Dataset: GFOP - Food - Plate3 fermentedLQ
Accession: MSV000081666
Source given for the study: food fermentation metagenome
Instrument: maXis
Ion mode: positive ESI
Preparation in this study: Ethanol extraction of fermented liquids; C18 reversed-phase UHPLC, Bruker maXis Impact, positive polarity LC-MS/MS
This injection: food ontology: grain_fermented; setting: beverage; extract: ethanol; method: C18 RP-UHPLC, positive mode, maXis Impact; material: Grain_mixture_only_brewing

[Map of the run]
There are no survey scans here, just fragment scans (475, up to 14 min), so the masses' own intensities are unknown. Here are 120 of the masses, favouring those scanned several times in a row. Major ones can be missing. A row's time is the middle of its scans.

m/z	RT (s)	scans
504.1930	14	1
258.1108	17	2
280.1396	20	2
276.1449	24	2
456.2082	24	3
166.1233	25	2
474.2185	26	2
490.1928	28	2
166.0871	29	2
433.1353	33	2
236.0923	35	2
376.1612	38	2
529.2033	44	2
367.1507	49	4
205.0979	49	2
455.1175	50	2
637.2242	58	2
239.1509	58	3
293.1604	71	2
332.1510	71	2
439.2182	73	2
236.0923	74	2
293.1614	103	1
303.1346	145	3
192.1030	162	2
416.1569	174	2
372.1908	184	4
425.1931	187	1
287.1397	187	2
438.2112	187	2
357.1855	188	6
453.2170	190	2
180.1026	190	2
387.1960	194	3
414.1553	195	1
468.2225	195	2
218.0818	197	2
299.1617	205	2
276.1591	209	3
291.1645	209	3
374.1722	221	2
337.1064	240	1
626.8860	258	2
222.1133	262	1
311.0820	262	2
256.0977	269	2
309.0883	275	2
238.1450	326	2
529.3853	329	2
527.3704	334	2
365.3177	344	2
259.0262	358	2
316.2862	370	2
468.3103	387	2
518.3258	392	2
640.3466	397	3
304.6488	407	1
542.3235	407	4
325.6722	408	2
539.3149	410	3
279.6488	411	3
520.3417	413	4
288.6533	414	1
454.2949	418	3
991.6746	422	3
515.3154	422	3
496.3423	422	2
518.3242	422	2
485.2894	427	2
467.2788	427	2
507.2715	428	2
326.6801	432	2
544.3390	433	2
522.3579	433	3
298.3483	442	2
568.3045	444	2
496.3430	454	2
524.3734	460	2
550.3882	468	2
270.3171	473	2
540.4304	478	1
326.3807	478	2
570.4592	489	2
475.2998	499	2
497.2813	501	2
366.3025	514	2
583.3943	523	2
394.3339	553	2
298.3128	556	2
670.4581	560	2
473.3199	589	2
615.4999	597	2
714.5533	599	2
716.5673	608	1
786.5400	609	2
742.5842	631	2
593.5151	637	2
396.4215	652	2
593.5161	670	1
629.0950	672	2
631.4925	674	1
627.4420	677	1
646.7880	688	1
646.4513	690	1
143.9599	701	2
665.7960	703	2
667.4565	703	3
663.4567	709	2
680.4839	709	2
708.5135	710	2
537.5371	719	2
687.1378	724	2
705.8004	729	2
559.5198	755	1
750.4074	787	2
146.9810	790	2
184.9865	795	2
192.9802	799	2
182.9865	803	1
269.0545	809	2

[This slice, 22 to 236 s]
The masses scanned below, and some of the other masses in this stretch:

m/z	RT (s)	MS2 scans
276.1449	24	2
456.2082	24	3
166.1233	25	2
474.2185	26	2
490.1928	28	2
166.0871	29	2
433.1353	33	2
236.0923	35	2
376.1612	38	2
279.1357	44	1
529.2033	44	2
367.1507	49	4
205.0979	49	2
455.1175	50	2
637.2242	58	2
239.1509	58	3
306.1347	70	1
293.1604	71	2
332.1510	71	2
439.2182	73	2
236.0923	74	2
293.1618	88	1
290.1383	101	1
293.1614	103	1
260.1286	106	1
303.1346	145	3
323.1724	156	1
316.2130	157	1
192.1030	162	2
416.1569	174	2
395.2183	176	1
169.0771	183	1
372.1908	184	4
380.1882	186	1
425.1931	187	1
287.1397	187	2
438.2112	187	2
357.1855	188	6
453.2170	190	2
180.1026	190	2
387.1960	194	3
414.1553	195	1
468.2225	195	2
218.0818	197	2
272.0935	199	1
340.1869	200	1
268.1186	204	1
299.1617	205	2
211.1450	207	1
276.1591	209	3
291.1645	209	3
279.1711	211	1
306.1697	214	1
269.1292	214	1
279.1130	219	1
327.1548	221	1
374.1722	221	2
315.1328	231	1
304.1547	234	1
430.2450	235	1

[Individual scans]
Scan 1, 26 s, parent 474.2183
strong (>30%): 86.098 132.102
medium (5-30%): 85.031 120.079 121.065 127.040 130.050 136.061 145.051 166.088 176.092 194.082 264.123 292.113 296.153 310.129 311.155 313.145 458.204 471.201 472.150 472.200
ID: Fragments with one fitting formula: 130.050 C5H8NO3+, 127.040 C6H7O3+, 86.098 C5H12N+. Often a marker: 86.098 (leucine or isoleucine immonium); isomers are possible.

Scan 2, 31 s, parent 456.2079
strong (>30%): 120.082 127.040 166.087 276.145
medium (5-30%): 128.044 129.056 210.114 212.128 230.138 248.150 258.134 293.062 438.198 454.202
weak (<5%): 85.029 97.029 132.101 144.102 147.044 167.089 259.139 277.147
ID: Likely formula C18H33NO12 ([M+H]+, ion C18H34NO12+). A better scan would help confirm this.
Structure candidates for C18H33NO12 [M+H]+, most likely first: 0.17 CC(C)CC(NCC1(O)OCC(O)C(OC2OC(CO)C(O)C(O)C2O)C1O)C(=O)O; 0.10 CC(C)CC(NCC1(O)OC(CO)C(OC2OC(CO)C(O)C(O)C2O)C1O)C(=O)O; 0.73 none of these
Annotated peaks: 120.082 C8H10N+; 127.040 C6H7O3+; 129.056 C6H9O3+; 144.102 C7H14NO2+; 166.087 C9H12NO2+; 210.114 C11H16NO3+; 248.150 C11H22NO5+; 258.134 C12H20NO5+; 276.145 C12H22NO6+; 438.198 C18H32NO11+ (H2O lost)

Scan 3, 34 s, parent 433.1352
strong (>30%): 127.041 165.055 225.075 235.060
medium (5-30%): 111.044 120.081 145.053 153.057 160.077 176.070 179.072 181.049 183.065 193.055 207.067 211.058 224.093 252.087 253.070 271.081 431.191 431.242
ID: Neutral losses: C6H10O5 to 271.081. Fragments with one fitting formula: 127.041 C6H7O3+, 120.081 C8H10N+.

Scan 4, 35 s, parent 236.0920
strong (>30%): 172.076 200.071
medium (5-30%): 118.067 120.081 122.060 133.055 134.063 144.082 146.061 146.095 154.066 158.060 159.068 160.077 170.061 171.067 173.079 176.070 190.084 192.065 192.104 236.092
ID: Likely formula C12H13NO4 ([M+H]+, ion C12H14NO4+).
Annotated peaks: 118.067 C8H8N+; 120.081 C8H10N+; 122.060 C7H8NO+; 144.082 C10H10N+ (C2H4O4 lost); 146.061 C9H8NO+ (C3H6O3 lost); 154.066 C11H8N+; 160.077 C10H10NO+ (C2H4O3 lost); 170.061 C11H8NO+; 192.104 C11H14NO2+ (CO2 lost); 200.071 C12H10NO2+ (2 H2O lost); 236.092 C12H14NO4+ precursor

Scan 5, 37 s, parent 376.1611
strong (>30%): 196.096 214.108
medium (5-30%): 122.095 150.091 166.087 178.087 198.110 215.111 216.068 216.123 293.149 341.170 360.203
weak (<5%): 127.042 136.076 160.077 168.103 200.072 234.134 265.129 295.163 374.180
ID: Likely formula C16H25NO9 ([M+H]+, ion C16H26NO9+).
Annotated peaks: 136.076 C8H10NO+; 160.077 C10H10NO+; 166.087 C9H12NO2+; 168.103 C9H14NO2+; 178.087 C10H12NO2+; 200.072 C12H10NO2+; 214.108 C10H16NO4+; 216.123 C10H18NO4+

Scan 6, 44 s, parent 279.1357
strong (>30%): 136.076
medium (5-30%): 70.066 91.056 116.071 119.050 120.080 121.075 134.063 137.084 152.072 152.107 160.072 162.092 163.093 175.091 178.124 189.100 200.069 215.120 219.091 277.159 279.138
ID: Best ion formula, uncertain: C14H19N2O4+. Class: Carboxylic acids and derivatives.
Annotated peaks: 70.066 C4H8N+; 91.056 C7H7+; 116.071 C5H10NO2+; 119.050 C8H7O+; 136.076 C8H10NO+; 152.072 C8H10NO2+; 162.092 C10H12NO+; 178.124 C11H16NO+; 215.120 C13H15N2O+ (CH2O2 + H2O lost); 279.138 C14H19N2O4+ precursor

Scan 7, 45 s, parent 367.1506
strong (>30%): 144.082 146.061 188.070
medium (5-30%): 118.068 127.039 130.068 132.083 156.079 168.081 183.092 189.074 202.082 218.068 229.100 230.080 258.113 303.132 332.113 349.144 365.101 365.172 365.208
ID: Best ion formula, uncertain: C17H23N2O7+. The call may need more than this one scan.

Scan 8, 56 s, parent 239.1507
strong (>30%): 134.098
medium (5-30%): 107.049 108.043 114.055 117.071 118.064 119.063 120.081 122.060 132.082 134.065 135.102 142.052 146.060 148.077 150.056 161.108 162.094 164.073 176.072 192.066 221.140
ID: Best ion formula, uncertain: C11H19N4O2+. A better scan would help confirm this.
Annotated peaks: 114.055 C5H8NO2+; 117.071 C9H9+; 120.081 C8H10N+; 122.060 C5H6N4+•; 132.082 C9H10N+; 134.098 C9H12N+; 148.077 C9H10NO+ (C2H9N3O lost); 150.056 C8H8NO2+ (C3H11N3 lost); 161.108 C10H13N2+ (CH6N2O2 lost)

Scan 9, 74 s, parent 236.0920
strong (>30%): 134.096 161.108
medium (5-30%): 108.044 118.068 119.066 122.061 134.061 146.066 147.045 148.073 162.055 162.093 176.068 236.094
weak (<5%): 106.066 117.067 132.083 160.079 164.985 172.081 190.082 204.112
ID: Best ion formula, uncertain: C12H14NO4+.

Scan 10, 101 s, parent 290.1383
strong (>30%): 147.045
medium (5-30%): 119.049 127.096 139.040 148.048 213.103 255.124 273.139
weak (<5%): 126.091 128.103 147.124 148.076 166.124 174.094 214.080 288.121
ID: Candidate ion formulas, none certain: C16H20NO4+, score 0.33.

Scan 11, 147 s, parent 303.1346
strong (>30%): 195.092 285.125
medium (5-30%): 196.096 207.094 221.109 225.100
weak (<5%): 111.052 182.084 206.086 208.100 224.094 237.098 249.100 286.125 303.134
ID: [M+H]+ of C16H18N2O4; best candidate, uncertain: Aspergillspin B, OCC(O)C(O)CC(O)c1nccc2c1[nH]c1ccccc12.
Structure candidates for C16H18N2O4 [M+H]+, most likely first: 0.63 Aspergillspin B, OCC(O)C(O)CC(O)c1nccc2c1[nH]c1ccccc12; 0.37 none of these
Annotated peaks: 195.092 C13H11N2+; 207.094 C14H11N2+; 221.109 C15H13N2+; 224.094 C11H14NO4+ (C5H5N lost); 285.125 C16H17N2O3+ (H2O lost); 303.134 C16H19N2O4+ precursor

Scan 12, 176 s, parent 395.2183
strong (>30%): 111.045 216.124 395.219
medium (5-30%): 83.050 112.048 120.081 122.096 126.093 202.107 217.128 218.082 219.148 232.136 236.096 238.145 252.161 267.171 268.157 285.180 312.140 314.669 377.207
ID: Likely formula C20H30N2O6 ([M+H]+, ion C20H31N2O6+).
Annotated peaks: 83.050 C5H7O+; 111.045 C6H7O2+; 120.081 C8H10N+; 216.124 C10H18NO4+; 218.082 C12H12NO3+; 232.136 C14H18NO2+; 238.145 C13H20NO3+; 252.161 C14H22NO3+; 267.171 C14H23N2O3+; 268.157 C14H22NO4+; 395.219 C20H31N2O6+ precursor

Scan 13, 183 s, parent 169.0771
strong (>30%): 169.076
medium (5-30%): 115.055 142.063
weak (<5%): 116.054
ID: [M+H]+ of C11H8N2; best candidate, uncertain: Norharman, c1ccc2c(c1)[nH]c1cnccc12. Class: Indoles and derivatives.
Structure candidates for C11H8N2 [M+H]+, most likely first: 0.54 Norharman, c1ccc2c(c1)[nH]c1cnccc12; 0.04 5-Carboline, c1ccc2c(c1)[nH]c1ccncc12; 0.42 none of these
Annotated peaks: 115.055 C9H7+ (C2H2N2 lost); 169.076 C11H9N2+ precursor

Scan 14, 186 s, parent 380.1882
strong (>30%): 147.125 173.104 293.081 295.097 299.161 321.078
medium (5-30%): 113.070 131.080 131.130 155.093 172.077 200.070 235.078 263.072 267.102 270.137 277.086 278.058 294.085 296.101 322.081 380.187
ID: Fragments with one fitting formula: 173.104 C6H13N4O2+, 155.093 C6H11N4O+, 147.125 C5H15N4O+, 131.130 C5H15N4+.

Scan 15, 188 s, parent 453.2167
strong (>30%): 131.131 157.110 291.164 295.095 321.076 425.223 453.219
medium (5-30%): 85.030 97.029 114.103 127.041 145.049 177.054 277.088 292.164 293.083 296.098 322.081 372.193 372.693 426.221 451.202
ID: Neutral losses: CO to 425.223, C6H10O5 to 291.164. Fragments with one fitting formula: 131.131 C5H15N4+, 127.041 C6H7O3+, 114.103 C5H12N3+.

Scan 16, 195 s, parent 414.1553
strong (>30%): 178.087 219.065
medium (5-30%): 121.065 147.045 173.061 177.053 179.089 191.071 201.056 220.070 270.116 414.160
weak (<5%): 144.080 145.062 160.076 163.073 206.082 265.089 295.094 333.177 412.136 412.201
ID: Best ion formula, uncertain: C22H24NO7+.
Annotated peaks: 121.065 C8H9O+; 147.045 C9H7O2+; 173.061 C11H9O2+; 178.087 C10H12NO2+; 191.071 C11H11O3+; 201.056 C12H9O3+; 414.160 C22H24NO7+ precursor

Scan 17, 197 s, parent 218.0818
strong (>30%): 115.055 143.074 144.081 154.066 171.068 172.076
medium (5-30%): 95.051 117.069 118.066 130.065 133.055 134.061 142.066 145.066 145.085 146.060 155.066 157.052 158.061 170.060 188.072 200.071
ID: Best ion formula, uncertain: C12H12NO3+. The call may need more than this one scan.

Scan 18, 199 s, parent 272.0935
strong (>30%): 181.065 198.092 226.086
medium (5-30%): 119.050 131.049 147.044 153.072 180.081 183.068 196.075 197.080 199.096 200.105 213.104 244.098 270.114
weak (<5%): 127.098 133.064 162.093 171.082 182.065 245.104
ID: Neutral losses: CO to 244.098, C2H2O3 to 198.092.

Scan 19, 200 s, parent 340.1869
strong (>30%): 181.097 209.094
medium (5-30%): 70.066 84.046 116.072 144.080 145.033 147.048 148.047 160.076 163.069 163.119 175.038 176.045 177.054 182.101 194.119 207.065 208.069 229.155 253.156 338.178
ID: Best ion formula, uncertain: C16H26N3O5+. A better scan would help confirm this.

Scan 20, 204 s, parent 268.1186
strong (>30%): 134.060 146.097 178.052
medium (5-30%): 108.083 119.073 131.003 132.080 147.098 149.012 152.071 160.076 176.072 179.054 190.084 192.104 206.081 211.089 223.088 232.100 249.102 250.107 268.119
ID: Best ion formula, uncertain: C13H18NO5+.
Structure candidates for C13H17NO5 [M+H]+, most likely first: 0.07 CCOC(=O)C(Cc1cccnc1)C(=O)OCCO (in silico); 0.07 Dimethachlor Metabolite SYN 530561, COCCN(C(=O)CO)c1c(C)cccc1C(=O)O; 0.86 none of these
Annotated peaks: 134.060 C8H8NO+; 146.097 C10H12N+; 152.071 C8H10NO2+; 160.076 C10H10NO+; 176.072 C10H10NO2+ (C3H8O3 lost); 178.052 C9H8NO3+ (C4H10O2 lost); 192.104 C11H14NO2+ (C2H4O3 lost); 268.119 C13H18NO5+ precursor

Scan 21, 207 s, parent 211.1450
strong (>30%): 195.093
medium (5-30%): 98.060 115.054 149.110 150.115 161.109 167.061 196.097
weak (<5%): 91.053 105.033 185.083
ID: Ion formula C11H19N2O2+; adduct and structure open. A better scan would help confirm this. Much of the strong signal is not assigned to this ion.

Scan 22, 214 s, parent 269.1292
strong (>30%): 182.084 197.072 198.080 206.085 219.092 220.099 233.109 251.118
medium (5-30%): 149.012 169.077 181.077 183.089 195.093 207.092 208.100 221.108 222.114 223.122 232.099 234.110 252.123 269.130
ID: [M+H]+ of C16H16N2O2; a weak lead is 5-(9H-pyrido[3,4-b]indol-1-yl)pent-2-ene-1,5-diol, OCC=CCC(O)c1nccc2c1[nH]c1ccccc12 or something close to it. Class: Harmala alkaloids.
Structure candidates for C16H16N2O2 [M+H]+, most likely first: 0.40 5-(9H-pyrido[3,4-b]indol-1-yl)pent-2-ene-1,5-diol, OCC=CCC(O)c1nccc2c1[nH]c1ccccc12; 0.08 [(2R,5S)-5-(9H-pyrido[3,4-b]indol-1-yl)oxolan-2-yl]methanol, OCC1CCC(c2nccc3c2[nH]c2ccccc23)O1; 0.04 C=C(CO)CC(O)c1nccc2c1[nH]c1ccccc12 (in silico); 0.48 none of these
Annotated peaks: 169.077 C11H9N2+; 181.077 C12H9N2+ (C4H8O2 lost); 182.084 C12H10N2+•; 195.093 C13H11N2+ (C3H6O2 lost); 197.072 C12H9N2O+ (C4H8O lost); 198.080 C12H10N2O+•; 206.085 C14H10N2+•; 207.092 C14H11N2+ (C2H6O2 lost); 208.100 C14H12N2+•; 219.092 C15H11N2+; 221.108 C15H13N2+ (CH4O2 lost); 233.109 C16H13N2+ (2 H2O lost); 269.130 C16H17N2O2+ precursor

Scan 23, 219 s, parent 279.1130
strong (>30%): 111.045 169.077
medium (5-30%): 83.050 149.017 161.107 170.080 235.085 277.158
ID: Best ion formula, uncertain: C17H15N2O2+.
Structure candidates for C17H14N2O2 [M+H]+, most likely first: 0.19 2-(3-naphthalen-1-yl-1,2,4-oxadiazol-5-yl)cyclopentan-1-one, O=C1CCCC1c1nc(-c2cccc3ccccc23)no1; 0.04 2-(3-naphthalen-2-yl-1,2,4-oxadiazol-5-yl)cyclopentan-1-one, O=C1CCCC1c1nc(-c2ccc3ccccc3c2)no1; 0.03 OCc1ccc(Cn2c3ccccc3c3ccncc32)o1 (in silico); 0.03 Cc1ccc(C(O)n2c3ccccc3c3ccncc32)o1 (in silico); 0.71 none of these
Annotated peaks: 83.050 C5H7O+; 111.045 C6H7O2+; 169.077 C11H9N2+

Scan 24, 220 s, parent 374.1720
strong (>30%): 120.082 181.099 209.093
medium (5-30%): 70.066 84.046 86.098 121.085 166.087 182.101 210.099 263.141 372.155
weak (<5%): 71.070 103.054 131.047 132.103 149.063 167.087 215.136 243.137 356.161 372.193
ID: Likely formula C19H23N3O5 ([M+H]+, ion C19H24N3O5+).
Structure candidates for C19H23N3O5 [M+H]+, most likely first: 0.12 O=C1CCC(C(=O)N2CCCC2C(=O)NC(Cc2ccccc2)C(=O)O)N1 (in silico); 0.05 O=C1CCC(C(=O)NC(Cc2ccccc2)C(=O)N2CCCC2C(=O)O)N1; 0.83 none of these
Annotated peaks: 70.066 C4H8N+; 120.082 C8H10N+; 166.087 C9H12NO2+; 181.099 C9H13N2O2+; 209.093 C10H13N2O3+; 263.141 C14H19N2O3+; 356.161 C19H22N3O4+ (H2O lost)

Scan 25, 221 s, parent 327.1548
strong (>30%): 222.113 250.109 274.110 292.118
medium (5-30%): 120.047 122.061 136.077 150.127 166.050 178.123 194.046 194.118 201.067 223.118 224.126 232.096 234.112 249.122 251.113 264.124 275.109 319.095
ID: Likely formula C15H22N2O6 ([M+H]+, ion C15H23N2O6+).
Annotated peaks: 122.061 C7H8NO+; 136.077 C8H10NO+; 166.050 C8H8NO3+; 194.046 C9H8NO4+; 194.118 C11H16NO2+; 222.113 C12H16NO3+; 250.109 C13H16NO4+ (C2H7NO2 lost); 264.124 C14H18NO4+ (CH5NO2 lost); 274.110 C15H16NO4+ (2 H2O + NH3 lost)

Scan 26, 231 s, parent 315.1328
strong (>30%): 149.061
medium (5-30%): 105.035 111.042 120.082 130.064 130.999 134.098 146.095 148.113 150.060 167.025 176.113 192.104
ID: Fragments with one fitting formula: 148.113 C10H14N+, 134.098 C9H12N+, 120.082 C8H10N+.

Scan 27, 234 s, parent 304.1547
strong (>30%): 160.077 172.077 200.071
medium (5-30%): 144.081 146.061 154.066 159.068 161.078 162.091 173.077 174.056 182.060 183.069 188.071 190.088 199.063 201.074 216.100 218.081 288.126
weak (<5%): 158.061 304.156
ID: Likely formula C17H21NO4 ([M+H]+, ion C17H22NO4+).
Annotated peaks: 144.081 C10H10N+; 146.061 C9H8NO+; 154.066 C11H8N+; 158.061 C10H8NO+; 160.077 C10H10NO+; 172.077 C11H10NO+; 174.056 C10H8NO2+; 190.088 C11H12NO2+; 200.071 C12H10NO2+; 288.126 C16H18NO4+ (CH4 lost)

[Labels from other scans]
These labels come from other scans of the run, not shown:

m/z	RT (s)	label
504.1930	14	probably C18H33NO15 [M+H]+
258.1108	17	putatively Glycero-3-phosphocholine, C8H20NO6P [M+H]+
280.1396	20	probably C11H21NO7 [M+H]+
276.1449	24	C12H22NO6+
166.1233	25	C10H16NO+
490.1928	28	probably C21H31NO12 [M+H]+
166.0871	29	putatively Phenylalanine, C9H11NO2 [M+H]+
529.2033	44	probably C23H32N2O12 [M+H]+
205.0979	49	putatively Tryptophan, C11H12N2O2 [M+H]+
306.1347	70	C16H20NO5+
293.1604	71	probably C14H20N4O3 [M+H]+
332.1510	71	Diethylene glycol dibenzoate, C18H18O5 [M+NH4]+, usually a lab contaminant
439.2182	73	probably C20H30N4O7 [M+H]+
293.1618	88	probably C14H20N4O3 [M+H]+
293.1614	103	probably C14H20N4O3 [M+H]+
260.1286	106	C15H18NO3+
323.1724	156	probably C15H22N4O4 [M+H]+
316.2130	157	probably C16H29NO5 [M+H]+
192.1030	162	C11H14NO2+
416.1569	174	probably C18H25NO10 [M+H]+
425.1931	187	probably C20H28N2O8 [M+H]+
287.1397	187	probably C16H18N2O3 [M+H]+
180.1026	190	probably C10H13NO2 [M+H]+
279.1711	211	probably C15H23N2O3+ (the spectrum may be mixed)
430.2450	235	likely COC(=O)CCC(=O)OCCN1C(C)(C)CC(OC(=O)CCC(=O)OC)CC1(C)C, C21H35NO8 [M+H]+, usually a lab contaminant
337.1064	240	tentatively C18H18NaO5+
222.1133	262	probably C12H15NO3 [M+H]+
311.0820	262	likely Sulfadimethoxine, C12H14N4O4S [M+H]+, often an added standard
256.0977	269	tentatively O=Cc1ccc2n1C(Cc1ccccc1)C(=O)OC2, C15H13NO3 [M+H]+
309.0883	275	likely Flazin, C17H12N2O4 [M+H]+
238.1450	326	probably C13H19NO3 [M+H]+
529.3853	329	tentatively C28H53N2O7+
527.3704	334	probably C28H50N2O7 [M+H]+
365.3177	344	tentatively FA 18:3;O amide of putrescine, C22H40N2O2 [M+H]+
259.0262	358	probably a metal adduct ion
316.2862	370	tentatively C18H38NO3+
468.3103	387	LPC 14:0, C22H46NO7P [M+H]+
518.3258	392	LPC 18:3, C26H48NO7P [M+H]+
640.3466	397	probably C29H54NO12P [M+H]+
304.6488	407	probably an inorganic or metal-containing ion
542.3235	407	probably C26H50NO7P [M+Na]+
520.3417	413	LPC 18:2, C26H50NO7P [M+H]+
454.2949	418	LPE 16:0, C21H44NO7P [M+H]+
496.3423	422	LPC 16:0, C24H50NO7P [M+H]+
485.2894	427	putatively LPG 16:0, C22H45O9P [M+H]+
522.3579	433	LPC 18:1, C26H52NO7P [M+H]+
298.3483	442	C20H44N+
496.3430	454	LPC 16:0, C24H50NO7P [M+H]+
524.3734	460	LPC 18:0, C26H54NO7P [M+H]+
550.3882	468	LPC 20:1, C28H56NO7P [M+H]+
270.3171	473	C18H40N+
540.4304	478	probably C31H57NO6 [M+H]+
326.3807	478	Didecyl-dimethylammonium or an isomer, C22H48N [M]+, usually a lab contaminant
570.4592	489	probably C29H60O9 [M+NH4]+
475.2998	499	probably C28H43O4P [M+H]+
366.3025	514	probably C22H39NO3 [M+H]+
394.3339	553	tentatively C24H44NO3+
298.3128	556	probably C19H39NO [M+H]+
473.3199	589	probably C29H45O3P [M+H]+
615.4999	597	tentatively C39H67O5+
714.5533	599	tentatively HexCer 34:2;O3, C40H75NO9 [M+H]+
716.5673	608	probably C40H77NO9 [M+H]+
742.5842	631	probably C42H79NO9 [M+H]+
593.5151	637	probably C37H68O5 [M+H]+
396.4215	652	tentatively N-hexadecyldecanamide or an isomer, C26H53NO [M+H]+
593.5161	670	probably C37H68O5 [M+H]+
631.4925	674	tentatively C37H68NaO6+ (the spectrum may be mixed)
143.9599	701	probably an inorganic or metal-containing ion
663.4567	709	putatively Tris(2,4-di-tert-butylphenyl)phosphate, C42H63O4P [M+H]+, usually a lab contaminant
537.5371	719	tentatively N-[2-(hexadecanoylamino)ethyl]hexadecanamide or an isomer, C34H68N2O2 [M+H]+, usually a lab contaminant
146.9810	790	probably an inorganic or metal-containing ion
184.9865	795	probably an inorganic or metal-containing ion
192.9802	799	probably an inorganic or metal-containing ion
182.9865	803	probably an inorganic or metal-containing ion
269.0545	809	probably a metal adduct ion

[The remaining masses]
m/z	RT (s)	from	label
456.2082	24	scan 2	probably C18H33NO12 [M+H]+
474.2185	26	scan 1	unknown
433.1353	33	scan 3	unknown
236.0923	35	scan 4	probably C12H13NO4 [M+H]+
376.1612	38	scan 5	probably C16H25NO9 [M+H]+
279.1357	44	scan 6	tentatively C14H19N2O4+
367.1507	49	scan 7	tentatively C17H23N2O7+
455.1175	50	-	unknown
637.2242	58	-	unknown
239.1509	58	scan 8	tentatively C11H19N4O2+
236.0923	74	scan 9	tentatively C12H14NO4+
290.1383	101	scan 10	unknown
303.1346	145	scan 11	tentatively Aspergillspin B, C16H18N2O4 [M+H]+
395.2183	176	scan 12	probably C20H30N2O6 [M+H]+
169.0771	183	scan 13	tentatively Norharman, C11H8N2 [M+H]+
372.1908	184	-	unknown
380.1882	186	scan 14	unknown
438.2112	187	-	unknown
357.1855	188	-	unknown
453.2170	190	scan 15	unknown
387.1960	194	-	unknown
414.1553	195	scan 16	tentatively C22H24NO7+
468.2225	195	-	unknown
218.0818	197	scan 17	tentatively C12H12NO3+
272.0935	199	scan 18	unknown
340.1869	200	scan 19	tentatively C16H26N3O5+
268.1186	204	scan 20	tentatively C13H18NO5+
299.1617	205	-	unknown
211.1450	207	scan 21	probably C11H19N2O2+ (the spectrum may be mixed)
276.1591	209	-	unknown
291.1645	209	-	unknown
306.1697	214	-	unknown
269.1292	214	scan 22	tentatively 5-(9H-pyrido[3,4-b]indol-1-yl)pent-2-ene-1,5-diol or an isomer, C16H16N2O2 [M+H]+
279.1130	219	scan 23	tentatively C17H15N2O2+
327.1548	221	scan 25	probably C15H22N2O6 [M+H]+
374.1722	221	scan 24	probably C19H23N3O5 [M+H]+
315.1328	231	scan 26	unknown
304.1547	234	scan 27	probably C17H21NO4 [M+H]+
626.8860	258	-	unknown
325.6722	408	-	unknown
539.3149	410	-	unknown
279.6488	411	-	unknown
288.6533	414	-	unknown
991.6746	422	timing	probably [2M+H]+ of the molecule that gives 496.3423 (LPC 16:0)
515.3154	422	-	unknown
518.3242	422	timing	probably [M+Na]+ of the molecule that gives 496.3423 (LPC 16:0)
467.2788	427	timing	probably [M+H-H2O]+ of the molecule that gives 485.2894 (putatively LPG 16:0)
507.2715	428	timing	probably [M+Na]+ of the molecule that gives 485.2894 (putatively LPG 16:0)
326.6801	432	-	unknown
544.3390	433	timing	probably [M+Na]+ of the molecule that gives 522.3579 (LPC 18:1)
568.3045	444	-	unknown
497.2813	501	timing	probably [M+Na]+ of the molecule that gives 475.2998 (C28H43O4P)
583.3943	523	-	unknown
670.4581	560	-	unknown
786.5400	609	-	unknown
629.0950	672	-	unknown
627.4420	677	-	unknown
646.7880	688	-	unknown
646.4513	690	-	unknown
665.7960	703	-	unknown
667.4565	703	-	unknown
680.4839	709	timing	probably [M+NH4]+ of the molecule that gives 663.4567 (putatively Tris(2,4-di-tert-butylphenyl)phosphate), usually a lab contaminant
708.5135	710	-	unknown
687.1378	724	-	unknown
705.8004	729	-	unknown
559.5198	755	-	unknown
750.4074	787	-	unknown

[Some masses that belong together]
- At 422 s, 3 masses probably come from one molecule, LPC 16:0 (C24H50NO7P): 496.3423 [M+H]+, 518.3242 [M+Na]+ and 991.6746 [2M+H]+.
- At 427 s, 3 masses probably come from one molecule, putatively LPG 16:0 (C22H45O9P): 485.2894 [M+H]+, 507.2715 [M+Na]+ and 467.2788 [M+H-H2O]+.
- At 433 s, 2 masses probably come from one molecule, LPC 18:1 (C26H52NO7P): 522.3579 [M+H]+ and 544.3390 [M+Na]+.
- At 499 s, 2 masses probably come from one molecule, C28H43O4P: 475.2998 [M+H]+ and 497.2813 [M+Na]+.
- At 709 s, 2 masses probably come from one molecule, putatively Tris(2,4-di-tert-butylphenyl)phosphate (C42H63O4P), usually a lab contaminant: 663.4567 [M+H]+ and 680.4839 [M+NH4]+.